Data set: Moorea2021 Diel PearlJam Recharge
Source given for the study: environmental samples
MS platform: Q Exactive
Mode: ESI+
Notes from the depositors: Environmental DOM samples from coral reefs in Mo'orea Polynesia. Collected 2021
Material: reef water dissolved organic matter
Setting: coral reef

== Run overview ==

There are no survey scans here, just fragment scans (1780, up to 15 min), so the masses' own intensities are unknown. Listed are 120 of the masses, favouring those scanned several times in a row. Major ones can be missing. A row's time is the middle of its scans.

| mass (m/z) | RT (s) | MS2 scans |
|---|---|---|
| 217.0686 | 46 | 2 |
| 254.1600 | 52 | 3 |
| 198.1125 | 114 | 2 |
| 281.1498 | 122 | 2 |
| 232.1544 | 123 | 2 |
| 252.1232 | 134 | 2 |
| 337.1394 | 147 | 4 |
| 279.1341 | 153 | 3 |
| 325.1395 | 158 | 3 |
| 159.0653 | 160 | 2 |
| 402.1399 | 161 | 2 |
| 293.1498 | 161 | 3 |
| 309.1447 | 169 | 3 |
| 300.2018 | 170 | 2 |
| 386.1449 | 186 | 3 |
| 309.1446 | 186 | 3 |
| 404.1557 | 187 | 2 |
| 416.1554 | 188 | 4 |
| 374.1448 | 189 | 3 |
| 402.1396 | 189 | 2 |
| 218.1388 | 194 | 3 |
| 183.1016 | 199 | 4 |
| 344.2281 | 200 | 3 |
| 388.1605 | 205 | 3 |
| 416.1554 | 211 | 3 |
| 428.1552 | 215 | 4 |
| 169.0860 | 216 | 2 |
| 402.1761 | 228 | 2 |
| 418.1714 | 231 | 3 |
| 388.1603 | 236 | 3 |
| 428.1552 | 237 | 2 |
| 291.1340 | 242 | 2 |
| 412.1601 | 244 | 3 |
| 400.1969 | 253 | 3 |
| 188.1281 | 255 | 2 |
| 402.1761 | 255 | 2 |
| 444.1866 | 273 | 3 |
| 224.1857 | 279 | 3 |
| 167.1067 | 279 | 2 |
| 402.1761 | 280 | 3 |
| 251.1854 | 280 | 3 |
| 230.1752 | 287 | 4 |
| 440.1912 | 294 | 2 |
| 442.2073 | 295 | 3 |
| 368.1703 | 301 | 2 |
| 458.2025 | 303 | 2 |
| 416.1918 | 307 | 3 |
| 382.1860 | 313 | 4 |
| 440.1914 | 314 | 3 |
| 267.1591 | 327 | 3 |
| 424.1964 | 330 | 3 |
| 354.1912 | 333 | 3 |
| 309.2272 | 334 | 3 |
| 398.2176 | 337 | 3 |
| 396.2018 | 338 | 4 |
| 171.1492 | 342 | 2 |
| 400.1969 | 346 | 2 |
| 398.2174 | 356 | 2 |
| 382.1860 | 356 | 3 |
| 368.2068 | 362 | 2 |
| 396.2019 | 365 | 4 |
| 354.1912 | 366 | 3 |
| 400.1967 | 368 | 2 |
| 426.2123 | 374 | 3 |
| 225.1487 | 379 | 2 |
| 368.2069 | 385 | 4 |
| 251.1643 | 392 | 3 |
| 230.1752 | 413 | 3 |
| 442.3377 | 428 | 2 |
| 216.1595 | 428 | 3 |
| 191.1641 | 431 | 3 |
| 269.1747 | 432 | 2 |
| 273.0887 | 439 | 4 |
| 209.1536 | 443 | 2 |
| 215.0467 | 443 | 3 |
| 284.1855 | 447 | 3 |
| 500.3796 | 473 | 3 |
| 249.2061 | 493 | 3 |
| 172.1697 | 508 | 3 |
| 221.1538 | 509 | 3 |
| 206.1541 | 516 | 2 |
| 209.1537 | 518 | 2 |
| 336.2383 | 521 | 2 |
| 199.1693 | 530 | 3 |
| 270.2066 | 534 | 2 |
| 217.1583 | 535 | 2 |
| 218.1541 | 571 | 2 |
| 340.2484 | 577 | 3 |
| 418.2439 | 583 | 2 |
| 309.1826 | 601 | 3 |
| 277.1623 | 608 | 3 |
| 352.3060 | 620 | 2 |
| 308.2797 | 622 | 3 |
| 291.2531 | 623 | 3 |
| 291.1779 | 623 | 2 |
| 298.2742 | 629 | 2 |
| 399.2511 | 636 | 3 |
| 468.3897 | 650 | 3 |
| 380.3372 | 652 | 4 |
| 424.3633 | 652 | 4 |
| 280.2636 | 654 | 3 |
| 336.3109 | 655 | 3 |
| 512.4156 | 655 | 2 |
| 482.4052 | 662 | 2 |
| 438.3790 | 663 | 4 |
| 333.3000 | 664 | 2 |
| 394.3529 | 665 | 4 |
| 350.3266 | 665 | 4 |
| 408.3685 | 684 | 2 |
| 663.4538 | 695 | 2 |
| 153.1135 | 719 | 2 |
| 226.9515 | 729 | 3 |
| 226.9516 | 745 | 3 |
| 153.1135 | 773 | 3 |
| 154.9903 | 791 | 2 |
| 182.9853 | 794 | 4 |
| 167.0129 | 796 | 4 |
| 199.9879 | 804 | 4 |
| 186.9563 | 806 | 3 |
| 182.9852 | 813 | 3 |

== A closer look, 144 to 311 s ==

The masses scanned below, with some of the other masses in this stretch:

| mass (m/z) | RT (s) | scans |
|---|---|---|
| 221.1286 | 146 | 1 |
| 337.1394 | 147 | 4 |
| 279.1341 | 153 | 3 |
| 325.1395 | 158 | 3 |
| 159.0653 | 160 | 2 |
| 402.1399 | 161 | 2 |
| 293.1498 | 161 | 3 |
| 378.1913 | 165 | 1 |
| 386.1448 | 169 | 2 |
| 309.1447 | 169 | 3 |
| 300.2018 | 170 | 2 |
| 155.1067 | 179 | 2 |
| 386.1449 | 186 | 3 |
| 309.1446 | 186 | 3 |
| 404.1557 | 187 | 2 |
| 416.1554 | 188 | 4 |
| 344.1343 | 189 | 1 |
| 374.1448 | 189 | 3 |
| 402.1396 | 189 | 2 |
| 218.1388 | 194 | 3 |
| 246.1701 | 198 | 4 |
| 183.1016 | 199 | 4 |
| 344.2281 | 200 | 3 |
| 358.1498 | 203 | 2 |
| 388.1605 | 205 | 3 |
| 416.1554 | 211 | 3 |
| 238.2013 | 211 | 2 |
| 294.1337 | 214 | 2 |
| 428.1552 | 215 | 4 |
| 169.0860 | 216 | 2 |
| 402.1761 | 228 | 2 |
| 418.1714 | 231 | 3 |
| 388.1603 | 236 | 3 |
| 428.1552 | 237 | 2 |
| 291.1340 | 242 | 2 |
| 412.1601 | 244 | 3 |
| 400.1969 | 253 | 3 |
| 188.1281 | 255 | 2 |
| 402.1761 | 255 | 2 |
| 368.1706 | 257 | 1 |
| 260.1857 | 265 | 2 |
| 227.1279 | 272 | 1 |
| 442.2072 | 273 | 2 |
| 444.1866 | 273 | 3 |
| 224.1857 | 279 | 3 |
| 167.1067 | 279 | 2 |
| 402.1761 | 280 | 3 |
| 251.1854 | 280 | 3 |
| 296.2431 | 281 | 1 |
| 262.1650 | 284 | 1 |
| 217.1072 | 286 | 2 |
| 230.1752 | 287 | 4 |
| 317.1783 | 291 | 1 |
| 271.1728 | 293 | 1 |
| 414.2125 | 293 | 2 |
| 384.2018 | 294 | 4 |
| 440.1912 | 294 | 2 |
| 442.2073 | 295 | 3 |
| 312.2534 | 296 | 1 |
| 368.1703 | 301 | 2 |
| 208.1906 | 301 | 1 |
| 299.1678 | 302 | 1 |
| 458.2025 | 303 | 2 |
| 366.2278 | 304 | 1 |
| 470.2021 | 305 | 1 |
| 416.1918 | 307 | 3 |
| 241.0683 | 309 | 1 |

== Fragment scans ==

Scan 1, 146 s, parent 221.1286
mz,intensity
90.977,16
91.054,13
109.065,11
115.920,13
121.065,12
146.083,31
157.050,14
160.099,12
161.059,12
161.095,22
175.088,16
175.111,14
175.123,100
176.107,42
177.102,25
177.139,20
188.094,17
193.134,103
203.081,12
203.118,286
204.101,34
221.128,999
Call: Ion C12H17N2O2+, likely [M+H]+ of C12H16N2O2; structure open.
Peaks:
  221.128 precursor
  204.101 C12H14NO2+
  203.118 C12H15N2O+
  193.134 C11H17N2O+
  177.139 C11H17N2+
  177.102 C10H13N2O+
  176.107 C11H14NO+
  175.123 C11H15N2+
  161.059 C10H9O2+
  146.083 C9H10N2+•
  121.065 C8H9O+
  91.054 C7H7+

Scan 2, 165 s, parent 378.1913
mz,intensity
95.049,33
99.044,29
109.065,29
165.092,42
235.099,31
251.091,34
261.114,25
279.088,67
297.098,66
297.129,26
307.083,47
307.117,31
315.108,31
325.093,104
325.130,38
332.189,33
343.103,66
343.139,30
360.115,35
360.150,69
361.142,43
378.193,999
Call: Tentative composition C20H28NO6+.

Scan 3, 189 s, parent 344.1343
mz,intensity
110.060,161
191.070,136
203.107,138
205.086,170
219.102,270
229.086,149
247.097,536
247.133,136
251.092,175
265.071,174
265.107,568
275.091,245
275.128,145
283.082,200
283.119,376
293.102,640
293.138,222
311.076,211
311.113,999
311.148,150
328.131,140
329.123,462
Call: Tentative composition C15H22NO8+.
Peaks:
  283.119 C14H19O6+
  283.082 C13H15O7+
  265.107 C14H17O5+
  265.071 C13H13O6+
  251.092 C13H15O5+
  247.097 C14H15O4+
  229.086 C14H13O3+
  219.102 C13H15O3+
  205.086 C12H13O3+
  203.107 C13H15O2+
  191.070 C11H11O3+

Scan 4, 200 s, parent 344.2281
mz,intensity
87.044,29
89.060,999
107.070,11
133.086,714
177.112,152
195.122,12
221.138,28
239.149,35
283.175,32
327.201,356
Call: C14H30O8, seen as [M+NH4]+; assigned to heptaethylene glycol, OCCOCCOCCOCCOCCOCCOCCO. Class: Organooxygen compounds.
Peaks:
  327.201 C14H31O8+
  177.112 C8H17O4+ from *CCOCCOCCOCCO
  133.086 C6H13O3+ from *CCOCCOCCO
  89.060 C4H9O2+ from *CCOCCO
Ranked candidates for C14H30O8 [M+NH4]+:
  heptaethylene glycol, OCCOCCOCCOCCOCCOCCOCCO (0.96)
  not listed (0.04)

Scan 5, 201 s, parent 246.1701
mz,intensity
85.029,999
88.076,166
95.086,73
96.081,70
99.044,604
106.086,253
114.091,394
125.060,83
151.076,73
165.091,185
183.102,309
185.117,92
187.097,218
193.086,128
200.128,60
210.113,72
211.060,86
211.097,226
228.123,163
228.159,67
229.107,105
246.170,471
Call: Composition C12H24NO4+; not identified further.
Peaks:
  246.170 precursor
  228.159 C12H22NO3+
  200.128 C10H18NO3+
  187.097 C9H15O4+
  185.117 C10H17O3+
  183.102 C10H15O3+
  165.091 C10H13O2+
  151.076 C9H11O2+
  125.060 C7H9O2+
  99.044 C5H7O2+
  95.086 C7H11+
  85.029 C4H5O2+

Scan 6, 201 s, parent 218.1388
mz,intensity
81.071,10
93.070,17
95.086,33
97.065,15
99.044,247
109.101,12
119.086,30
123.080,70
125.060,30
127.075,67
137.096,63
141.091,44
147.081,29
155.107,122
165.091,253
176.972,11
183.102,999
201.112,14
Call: Ion C10H20NO4+, likely [M+NH4]+ of C10H16O4; structure open.
Peaks:
  183.102 C10H15O3+
  165.091 C10H13O2+
  155.107 C9H15O2+
  141.091 C8H13O2+
  137.096 C9H13O+
  127.075 C7H11O2+
  123.080 C8H11O+
  99.044 C5H7O2+
Ranked candidates for C10H16O4 [M+NH4]+:
  6,9-dioxo-decanoic acid, CC(=O)CCC(=O)CCCCC(=O)O (0.22)
  not listed (0.78)

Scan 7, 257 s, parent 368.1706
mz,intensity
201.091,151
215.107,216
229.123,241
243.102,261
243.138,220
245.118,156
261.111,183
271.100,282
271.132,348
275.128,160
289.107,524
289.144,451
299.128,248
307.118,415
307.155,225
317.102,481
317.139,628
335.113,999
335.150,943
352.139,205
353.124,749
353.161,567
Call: Tentative composition C18H26NO7+.

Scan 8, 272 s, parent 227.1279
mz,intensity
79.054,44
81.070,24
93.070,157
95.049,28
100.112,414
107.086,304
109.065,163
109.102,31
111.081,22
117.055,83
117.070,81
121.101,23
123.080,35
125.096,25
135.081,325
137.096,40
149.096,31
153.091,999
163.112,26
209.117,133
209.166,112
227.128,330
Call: Ion C12H19O4+, likely [M+H]+ of C12H18O4; structure open.
Peaks:
  227.128 precursor
  209.117 C12H17O3+
  153.091 C9H13O2+
  135.081 C9H11O+
  117.070 C9H9+
  117.055 C5H9O3+
  109.065 C7H9O+
  107.086 C8H11+
  93.070 C7H9+
  79.054 C6H7+

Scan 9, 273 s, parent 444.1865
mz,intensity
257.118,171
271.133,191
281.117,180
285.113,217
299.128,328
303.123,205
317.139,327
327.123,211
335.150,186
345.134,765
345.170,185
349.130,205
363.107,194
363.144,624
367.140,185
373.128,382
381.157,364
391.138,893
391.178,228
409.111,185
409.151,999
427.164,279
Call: Ion C20H30NO10+, likely [M+NH4]+ of C20H26O10; structure open.
Peaks:
  373.128 C20H21O7+
  367.140 C18H23O8+
  363.144 C19H23O7+
  363.107 C18H19O8+
  345.134 C19H21O6+
  335.150 C18H23O6+
  327.123 C19H19O5+
  317.139 C18H21O5+
  303.123 C17H19O5+
  299.128 C18H19O4+
  285.113 C17H17O4+
  281.117 C18H17O3+
  271.133 C17H19O3+

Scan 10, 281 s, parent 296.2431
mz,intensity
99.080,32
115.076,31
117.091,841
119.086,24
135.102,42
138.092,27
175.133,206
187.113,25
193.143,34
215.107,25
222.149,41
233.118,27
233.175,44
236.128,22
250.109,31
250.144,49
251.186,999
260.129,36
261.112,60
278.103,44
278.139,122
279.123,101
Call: Tentatively CCOCC(C)OCC(C)OCC(C)OCC(C)O (C14H30O5, [M+NH4]+). Class: Organooxygen compounds.
Peaks:
  251.186 C12H27O5+
  233.175 C12H25O4+
  135.102 C6H15O3+
  117.091 C6H13O2+
Ranked candidates for C14H30O5 [M+NH4]+:
  CCOCC(C)OCC(C)OCC(C)OCC(C)O (0.60)
  2-[2-[2-(2-ethoxypropoxy)propoxy]propoxy]propan-1-ol, CCOC(C)COC(C)COC(C)COC(C)CO (0.06)
  not listed (0.34)

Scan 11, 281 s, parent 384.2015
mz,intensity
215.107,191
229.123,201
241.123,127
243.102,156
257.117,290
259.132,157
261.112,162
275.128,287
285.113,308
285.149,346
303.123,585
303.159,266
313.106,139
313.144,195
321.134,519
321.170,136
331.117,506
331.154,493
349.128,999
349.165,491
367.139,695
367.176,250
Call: Ion C19H30NO7+, likely [M+NH4]+ of C19H26O7; structure open.
Peaks:
  367.176 C19H27O7+
  349.165 C19H25O6+
  331.154 C19H23O5+
  321.170 C18H25O5+
  321.134 C17H21O6+
  313.144 C19H21O4+
  303.159 C18H23O4+
  303.123 C17H19O5+
  285.149 C18H21O3+
  285.113 C17H17O4+
  275.128 C16H19O4+
  259.132 C16H19O3+
  257.117 C16H17O3+
  241.123 C16H17O2+

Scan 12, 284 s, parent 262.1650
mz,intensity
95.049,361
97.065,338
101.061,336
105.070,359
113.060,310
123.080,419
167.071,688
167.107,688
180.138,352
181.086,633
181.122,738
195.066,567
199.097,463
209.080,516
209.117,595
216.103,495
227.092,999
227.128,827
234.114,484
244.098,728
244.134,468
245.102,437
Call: Composition C12H24NO5+; not identified further. A better scan would help confirm this.
Peaks:
  227.128 C12H19O4+
  209.117 C12H17O3+
  199.097 C10H15O4+
  181.122 C11H17O2+
  181.086 C10H13O3+
  180.138 C11H18NO+
  167.107 C10H15O2+
  167.071 C9H11O3+
  123.080 C8H11O+
  113.060 C6H9O2+
  105.070 C8H9+
  101.061 C5H9O2+
  97.065 C6H9O+
  95.049 C6H7O+

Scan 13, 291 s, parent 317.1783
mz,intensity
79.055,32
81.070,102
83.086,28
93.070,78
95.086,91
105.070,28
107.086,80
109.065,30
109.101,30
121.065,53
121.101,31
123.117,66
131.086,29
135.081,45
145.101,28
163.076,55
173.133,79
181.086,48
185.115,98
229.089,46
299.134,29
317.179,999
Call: Low-mass fragments fit 145.101 C11H13+, 131.086 C10H11+, 123.117 C9H15+, 121.101 C9H13+, 109.101 C8H13+, 109.065 C7H9O+, 107.086 C8H11+, 105.070 C8H9+, 95.086 C7H11+, 93.070 C7H9+, 83.086 C6H11+, 81.070 C6H9+, 79.055 C6H7+. Formula: undetermined. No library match.

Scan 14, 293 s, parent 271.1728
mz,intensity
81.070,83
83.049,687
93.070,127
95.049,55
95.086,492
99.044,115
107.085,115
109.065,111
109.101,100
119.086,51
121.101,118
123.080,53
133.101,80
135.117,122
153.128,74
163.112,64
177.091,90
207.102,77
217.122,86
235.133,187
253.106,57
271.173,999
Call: Candidate ion formulas, none certain: C15H27O2S+ 0.64. If C15H27O2S+: assigned ions: 163.112 C11H15O+, 153.128 C10H17O+, 135.117 C10H15+, 133.101 C10H13+, 123.080 C8H11O+, 121.101 C9H13+, 119.086 C9H11+, 109.101 C8H13+, 109.065 C7H9O+, 107.085 C8H11+, 99.044 C5H7O2+, 95.086 C7H11+, 95.049 C6H7O+, 93.070 C7H9+, 83.049 C5H7O+, 81.070 C6H9+. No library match.

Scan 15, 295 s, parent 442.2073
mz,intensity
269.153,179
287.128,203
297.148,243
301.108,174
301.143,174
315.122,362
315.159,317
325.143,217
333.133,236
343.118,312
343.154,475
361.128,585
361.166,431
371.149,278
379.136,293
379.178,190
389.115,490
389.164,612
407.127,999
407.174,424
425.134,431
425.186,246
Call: Ion C21H32NO9+, likely [M+NH4]+ of C21H28O9; structure open.
Peaks:
  371.149 C21H23O6+
  361.166 C20H25O6+
  361.128 C19H21O7+
  343.154 C20H23O5+
  343.118 C19H19O6+
  333.133 C18H21O6+
  325.143 C20H21O4+
  315.159 C19H23O4+
  315.122 C18H19O5+
  301.143 C18H21O4+
  297.148 C19H21O3+
  269.153 C18H21O2+

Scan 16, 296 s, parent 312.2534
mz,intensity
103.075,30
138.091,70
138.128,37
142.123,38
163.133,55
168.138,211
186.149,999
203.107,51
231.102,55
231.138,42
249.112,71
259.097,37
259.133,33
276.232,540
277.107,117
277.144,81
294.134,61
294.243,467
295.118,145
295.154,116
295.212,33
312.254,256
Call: Ion C18H34NO3+, likely [M+H]+ of C18H33NO3; structure open.
Peaks:
  312.254 precursor
  294.243 C18H32NO2+
  276.232 C18H30NO+
  186.149 C10H20NO2+
  168.138 C10H18NO+
  163.133 C8H19O3+
  138.091 C8H12NO+

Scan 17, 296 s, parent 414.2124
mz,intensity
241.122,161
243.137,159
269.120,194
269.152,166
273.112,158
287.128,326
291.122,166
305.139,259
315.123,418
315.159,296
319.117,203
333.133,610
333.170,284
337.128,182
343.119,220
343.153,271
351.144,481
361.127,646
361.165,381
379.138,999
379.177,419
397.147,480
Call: Ion C20H32NO8+, likely [M+NH4]+ of C20H28O8; structure open.
Peaks:
  379.177 C20H27O7+
  361.165 C20H25O6+
  351.144 C18H23O7+
  337.128 C17H21O7+
  333.170 C19H25O5+
  333.133 C18H21O6+
  319.117 C17H19O6+
  315.159 C19H23O4+
  315.123 C18H19O5+
  305.139 C17H21O5+
  287.128 C17H19O4+

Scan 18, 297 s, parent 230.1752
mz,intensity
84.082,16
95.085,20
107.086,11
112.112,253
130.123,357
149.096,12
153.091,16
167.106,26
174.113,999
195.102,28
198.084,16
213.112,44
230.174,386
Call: Likely Icaridin, CCC(C)OC(=O)N1CCCCC1CCO (C12H23NO3, [M+H]+). Class: Piperidines.
Peaks:
  230.174 precursor
  174.113 C8H16NO3+ from *OC(=O)N1CCCCC1CCO
  130.123 C7H16NO+ from *N1CCCCC1CCO
  112.112 C7H14N+
Ranked candidates for C12H23NO3 [M+H]+:
  Icaridin, CCC(C)OC(=O)N1CCCCC1CCO (0.81)
  not listed (0.19)

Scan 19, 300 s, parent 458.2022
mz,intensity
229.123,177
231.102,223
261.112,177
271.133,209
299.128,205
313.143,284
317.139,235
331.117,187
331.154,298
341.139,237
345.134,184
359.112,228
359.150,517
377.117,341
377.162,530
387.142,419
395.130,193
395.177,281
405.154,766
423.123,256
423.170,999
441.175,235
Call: Ion C21H32NO10+, likely [M+NH4]+ of C21H28O10; structure open.
Peaks:
  441.175 C21H29O10+
  405.154 C21H25O8+
  359.150 C20H23O6+
  345.134 C19H21O6+
  341.139 C20H21O5+
  331.154 C19H23O5+
  331.117 C18H19O6+
  317.139 C18H21O5+
  313.143 C19H21O4+
  299.128 C18H19O4+
  261.112 C15H17O4+
  231.102 C14H15O3+
  229.123 C15H17O2+

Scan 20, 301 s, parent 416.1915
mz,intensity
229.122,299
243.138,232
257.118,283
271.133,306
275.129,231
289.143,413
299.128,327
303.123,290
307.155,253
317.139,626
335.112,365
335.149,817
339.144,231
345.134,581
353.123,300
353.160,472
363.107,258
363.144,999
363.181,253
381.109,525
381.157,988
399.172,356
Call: Ion C19H30NO9+, likely [M+NH4]+ of C19H26O9; structure open.
Peaks:
  363.144 C19H23O7+
  353.160 C18H25O7+
  353.123 C17H21O8+
  345.134 C19H21O6+
  339.144 C17H23O7+
  335.149 C18H23O6+
  335.112 C17H19O7+
  317.139 C18H21O5+
  307.155 C17H23O5+
  303.123 C17H19O5+
  299.128 C18H19O4+
  289.143 C17H21O4+
  271.133 C17H19O3+
  257.118 C16H17O3+
  243.138 C16H19O2+

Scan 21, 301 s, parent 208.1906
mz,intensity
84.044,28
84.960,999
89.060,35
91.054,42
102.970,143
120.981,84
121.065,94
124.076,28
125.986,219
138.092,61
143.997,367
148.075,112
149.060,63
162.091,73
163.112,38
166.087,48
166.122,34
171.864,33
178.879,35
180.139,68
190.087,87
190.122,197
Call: Tentative composition C10H26NO3+. This spectrum alone may not be enough to confirm it. Much of the strong signal is not assigned to this ion.

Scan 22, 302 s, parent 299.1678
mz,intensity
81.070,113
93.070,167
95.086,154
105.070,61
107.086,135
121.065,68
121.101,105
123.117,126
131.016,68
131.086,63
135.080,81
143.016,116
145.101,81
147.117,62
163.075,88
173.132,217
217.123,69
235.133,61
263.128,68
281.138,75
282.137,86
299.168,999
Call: Tentative composition C16H27O3S+. A better scan would help confirm this.
Peaks:
  299.168 precursor
  235.133 C14H19O3+
  217.123 C14H17O2+
  173.132 C13H17+
  163.075 C10H11O2+
  147.117 C11H15+
  145.101 C11H13+
  143.016 C6H7O2S+
  135.080 C9H11O+
  131.086 C10H11+
  131.016 C5H7O2S+
  123.117 C9H15+
  121.101 C9H13+
  121.065 C8H9O+
  107.086 C8H11+
  105.070 C8H9+
  95.086 C7H11+
  93.070 C7H9+
  81.070 C6H9+

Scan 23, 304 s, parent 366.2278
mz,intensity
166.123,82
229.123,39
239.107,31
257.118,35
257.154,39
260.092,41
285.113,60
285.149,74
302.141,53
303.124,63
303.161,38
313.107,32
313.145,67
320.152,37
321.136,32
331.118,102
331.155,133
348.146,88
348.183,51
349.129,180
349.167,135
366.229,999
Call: Tentative composition C20H32NO5+. This spectrum alone may not be enough to confirm it.

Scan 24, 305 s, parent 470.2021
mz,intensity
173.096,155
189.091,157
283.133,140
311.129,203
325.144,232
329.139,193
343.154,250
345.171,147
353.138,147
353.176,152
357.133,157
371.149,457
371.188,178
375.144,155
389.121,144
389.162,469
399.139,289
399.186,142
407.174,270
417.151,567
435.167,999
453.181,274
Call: Ion C22H32NO10+, likely [M+NH4]+ of C22H28O10; structure open.

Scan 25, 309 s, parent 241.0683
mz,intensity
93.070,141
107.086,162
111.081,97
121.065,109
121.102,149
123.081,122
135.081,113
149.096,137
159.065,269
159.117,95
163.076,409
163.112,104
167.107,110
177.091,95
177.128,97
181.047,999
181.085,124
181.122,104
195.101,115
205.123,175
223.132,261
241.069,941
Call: Tentatively triacetin, CC(=O)OCC(COC(C)=O)OC(C)=O (C9H14O6, [M+Na]+).
Peaks:
  241.069 precursor
  181.047 C7H10NaO4+
  159.065 C7H11O4+
  123.081 C8H11O+
  121.065 C8H9O+
  111.081 C7H11O+
  93.070 C7H9+
Ranked candidates for C9H14O6 [M+Na]+:
  triacetin, CC(=O)OCC(COC(C)=O)OC(C)=O (0.67)
  not listed (0.33)

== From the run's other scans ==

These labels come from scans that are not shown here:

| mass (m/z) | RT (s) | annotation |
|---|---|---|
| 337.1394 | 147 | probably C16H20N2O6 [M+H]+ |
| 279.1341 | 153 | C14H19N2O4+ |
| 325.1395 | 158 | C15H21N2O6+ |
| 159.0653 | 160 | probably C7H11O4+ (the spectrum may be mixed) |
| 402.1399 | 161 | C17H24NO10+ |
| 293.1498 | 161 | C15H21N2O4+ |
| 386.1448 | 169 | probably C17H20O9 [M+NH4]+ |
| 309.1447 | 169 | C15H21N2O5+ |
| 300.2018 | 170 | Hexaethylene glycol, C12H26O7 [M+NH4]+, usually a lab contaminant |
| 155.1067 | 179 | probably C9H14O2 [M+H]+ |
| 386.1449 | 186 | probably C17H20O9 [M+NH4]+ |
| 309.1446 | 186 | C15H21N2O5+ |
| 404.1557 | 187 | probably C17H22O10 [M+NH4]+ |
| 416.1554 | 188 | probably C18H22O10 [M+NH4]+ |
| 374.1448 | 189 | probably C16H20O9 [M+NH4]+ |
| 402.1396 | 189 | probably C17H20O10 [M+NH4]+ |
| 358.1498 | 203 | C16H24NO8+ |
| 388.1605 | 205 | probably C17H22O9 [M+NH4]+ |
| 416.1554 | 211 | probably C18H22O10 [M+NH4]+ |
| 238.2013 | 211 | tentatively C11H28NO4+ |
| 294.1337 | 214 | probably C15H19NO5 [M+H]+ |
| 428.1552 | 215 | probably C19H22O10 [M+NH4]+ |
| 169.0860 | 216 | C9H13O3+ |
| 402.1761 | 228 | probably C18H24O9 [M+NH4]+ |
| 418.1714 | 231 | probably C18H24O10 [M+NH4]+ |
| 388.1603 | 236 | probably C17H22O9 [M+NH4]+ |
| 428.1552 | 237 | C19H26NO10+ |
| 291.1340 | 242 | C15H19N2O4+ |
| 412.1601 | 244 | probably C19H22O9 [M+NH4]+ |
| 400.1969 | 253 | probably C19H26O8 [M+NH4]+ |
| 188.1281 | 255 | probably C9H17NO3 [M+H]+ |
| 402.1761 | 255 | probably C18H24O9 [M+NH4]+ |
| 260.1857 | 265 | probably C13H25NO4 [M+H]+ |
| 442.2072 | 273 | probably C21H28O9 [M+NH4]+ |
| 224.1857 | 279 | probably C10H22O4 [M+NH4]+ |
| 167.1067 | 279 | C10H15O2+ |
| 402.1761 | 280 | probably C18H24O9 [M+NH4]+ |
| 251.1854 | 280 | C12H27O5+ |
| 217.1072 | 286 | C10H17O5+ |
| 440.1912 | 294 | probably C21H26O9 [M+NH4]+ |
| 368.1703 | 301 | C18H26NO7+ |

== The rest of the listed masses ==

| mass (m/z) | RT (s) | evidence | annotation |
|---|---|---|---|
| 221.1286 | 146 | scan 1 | probably C12H16N2O2 [M+H]+ |
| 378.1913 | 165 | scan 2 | tentatively C20H28NO6+ |
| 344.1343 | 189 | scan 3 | tentatively C15H22NO8+ |
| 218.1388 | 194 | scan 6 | probably C10H16O4 [M+NH4]+ |
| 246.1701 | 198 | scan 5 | C12H24NO4+ |
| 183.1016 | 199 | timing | probably [M+H-H2O]+ of the molecule that gives 218.1388 (C10H16O4) |
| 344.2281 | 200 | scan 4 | heptaethylene glycol, C14H30O8 [M+NH4]+, usually a lab contaminant |
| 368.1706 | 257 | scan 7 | tentatively C18H26NO7+ |
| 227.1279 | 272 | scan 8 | probably C12H18O4 [M+H]+ |
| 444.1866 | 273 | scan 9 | probably C20H26O10 [M+NH4]+ |
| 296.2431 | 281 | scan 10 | tentatively CCOCC(C)OCC(C)OCC(C)OCC(C)O, C14H30O5 [M+NH4]+, usually a lab contaminant |
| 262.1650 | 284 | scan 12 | probably C12H24NO5+ |
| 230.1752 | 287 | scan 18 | likely Icaridin, C12H23NO3 [M+H]+ |
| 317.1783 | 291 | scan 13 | unknown |
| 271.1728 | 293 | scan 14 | unknown |
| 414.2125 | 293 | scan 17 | probably C20H28O8 [M+NH4]+ |
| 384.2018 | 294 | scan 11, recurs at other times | probably C19H26O7 [M+NH4]+ (perhaps background, or a peak's tail) |
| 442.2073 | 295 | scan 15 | probably C21H28O9 [M+NH4]+ |
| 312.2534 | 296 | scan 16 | probably C18H33NO3 [M+H]+ |
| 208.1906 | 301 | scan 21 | tentatively C10H26NO3+ (the spectrum may be mixed) |
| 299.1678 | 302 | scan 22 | tentatively C16H27O3S+ |
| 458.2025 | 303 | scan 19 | probably C21H28O10 [M+NH4]+ |
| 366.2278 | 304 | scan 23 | tentatively C20H32NO5+ |
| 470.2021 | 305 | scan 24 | probably C22H28O10 [M+NH4]+ |
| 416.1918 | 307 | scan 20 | probably C19H26O9 [M+NH4]+ |
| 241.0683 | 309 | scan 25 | tentatively triacetin, C9H14O6 [M+Na]+ |

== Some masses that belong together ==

- At 194 s, 2 masses probably come from one molecule, C10H16O4: 218.1388 [M+NH4]+ and 183.1016 [M+H-H2O]+.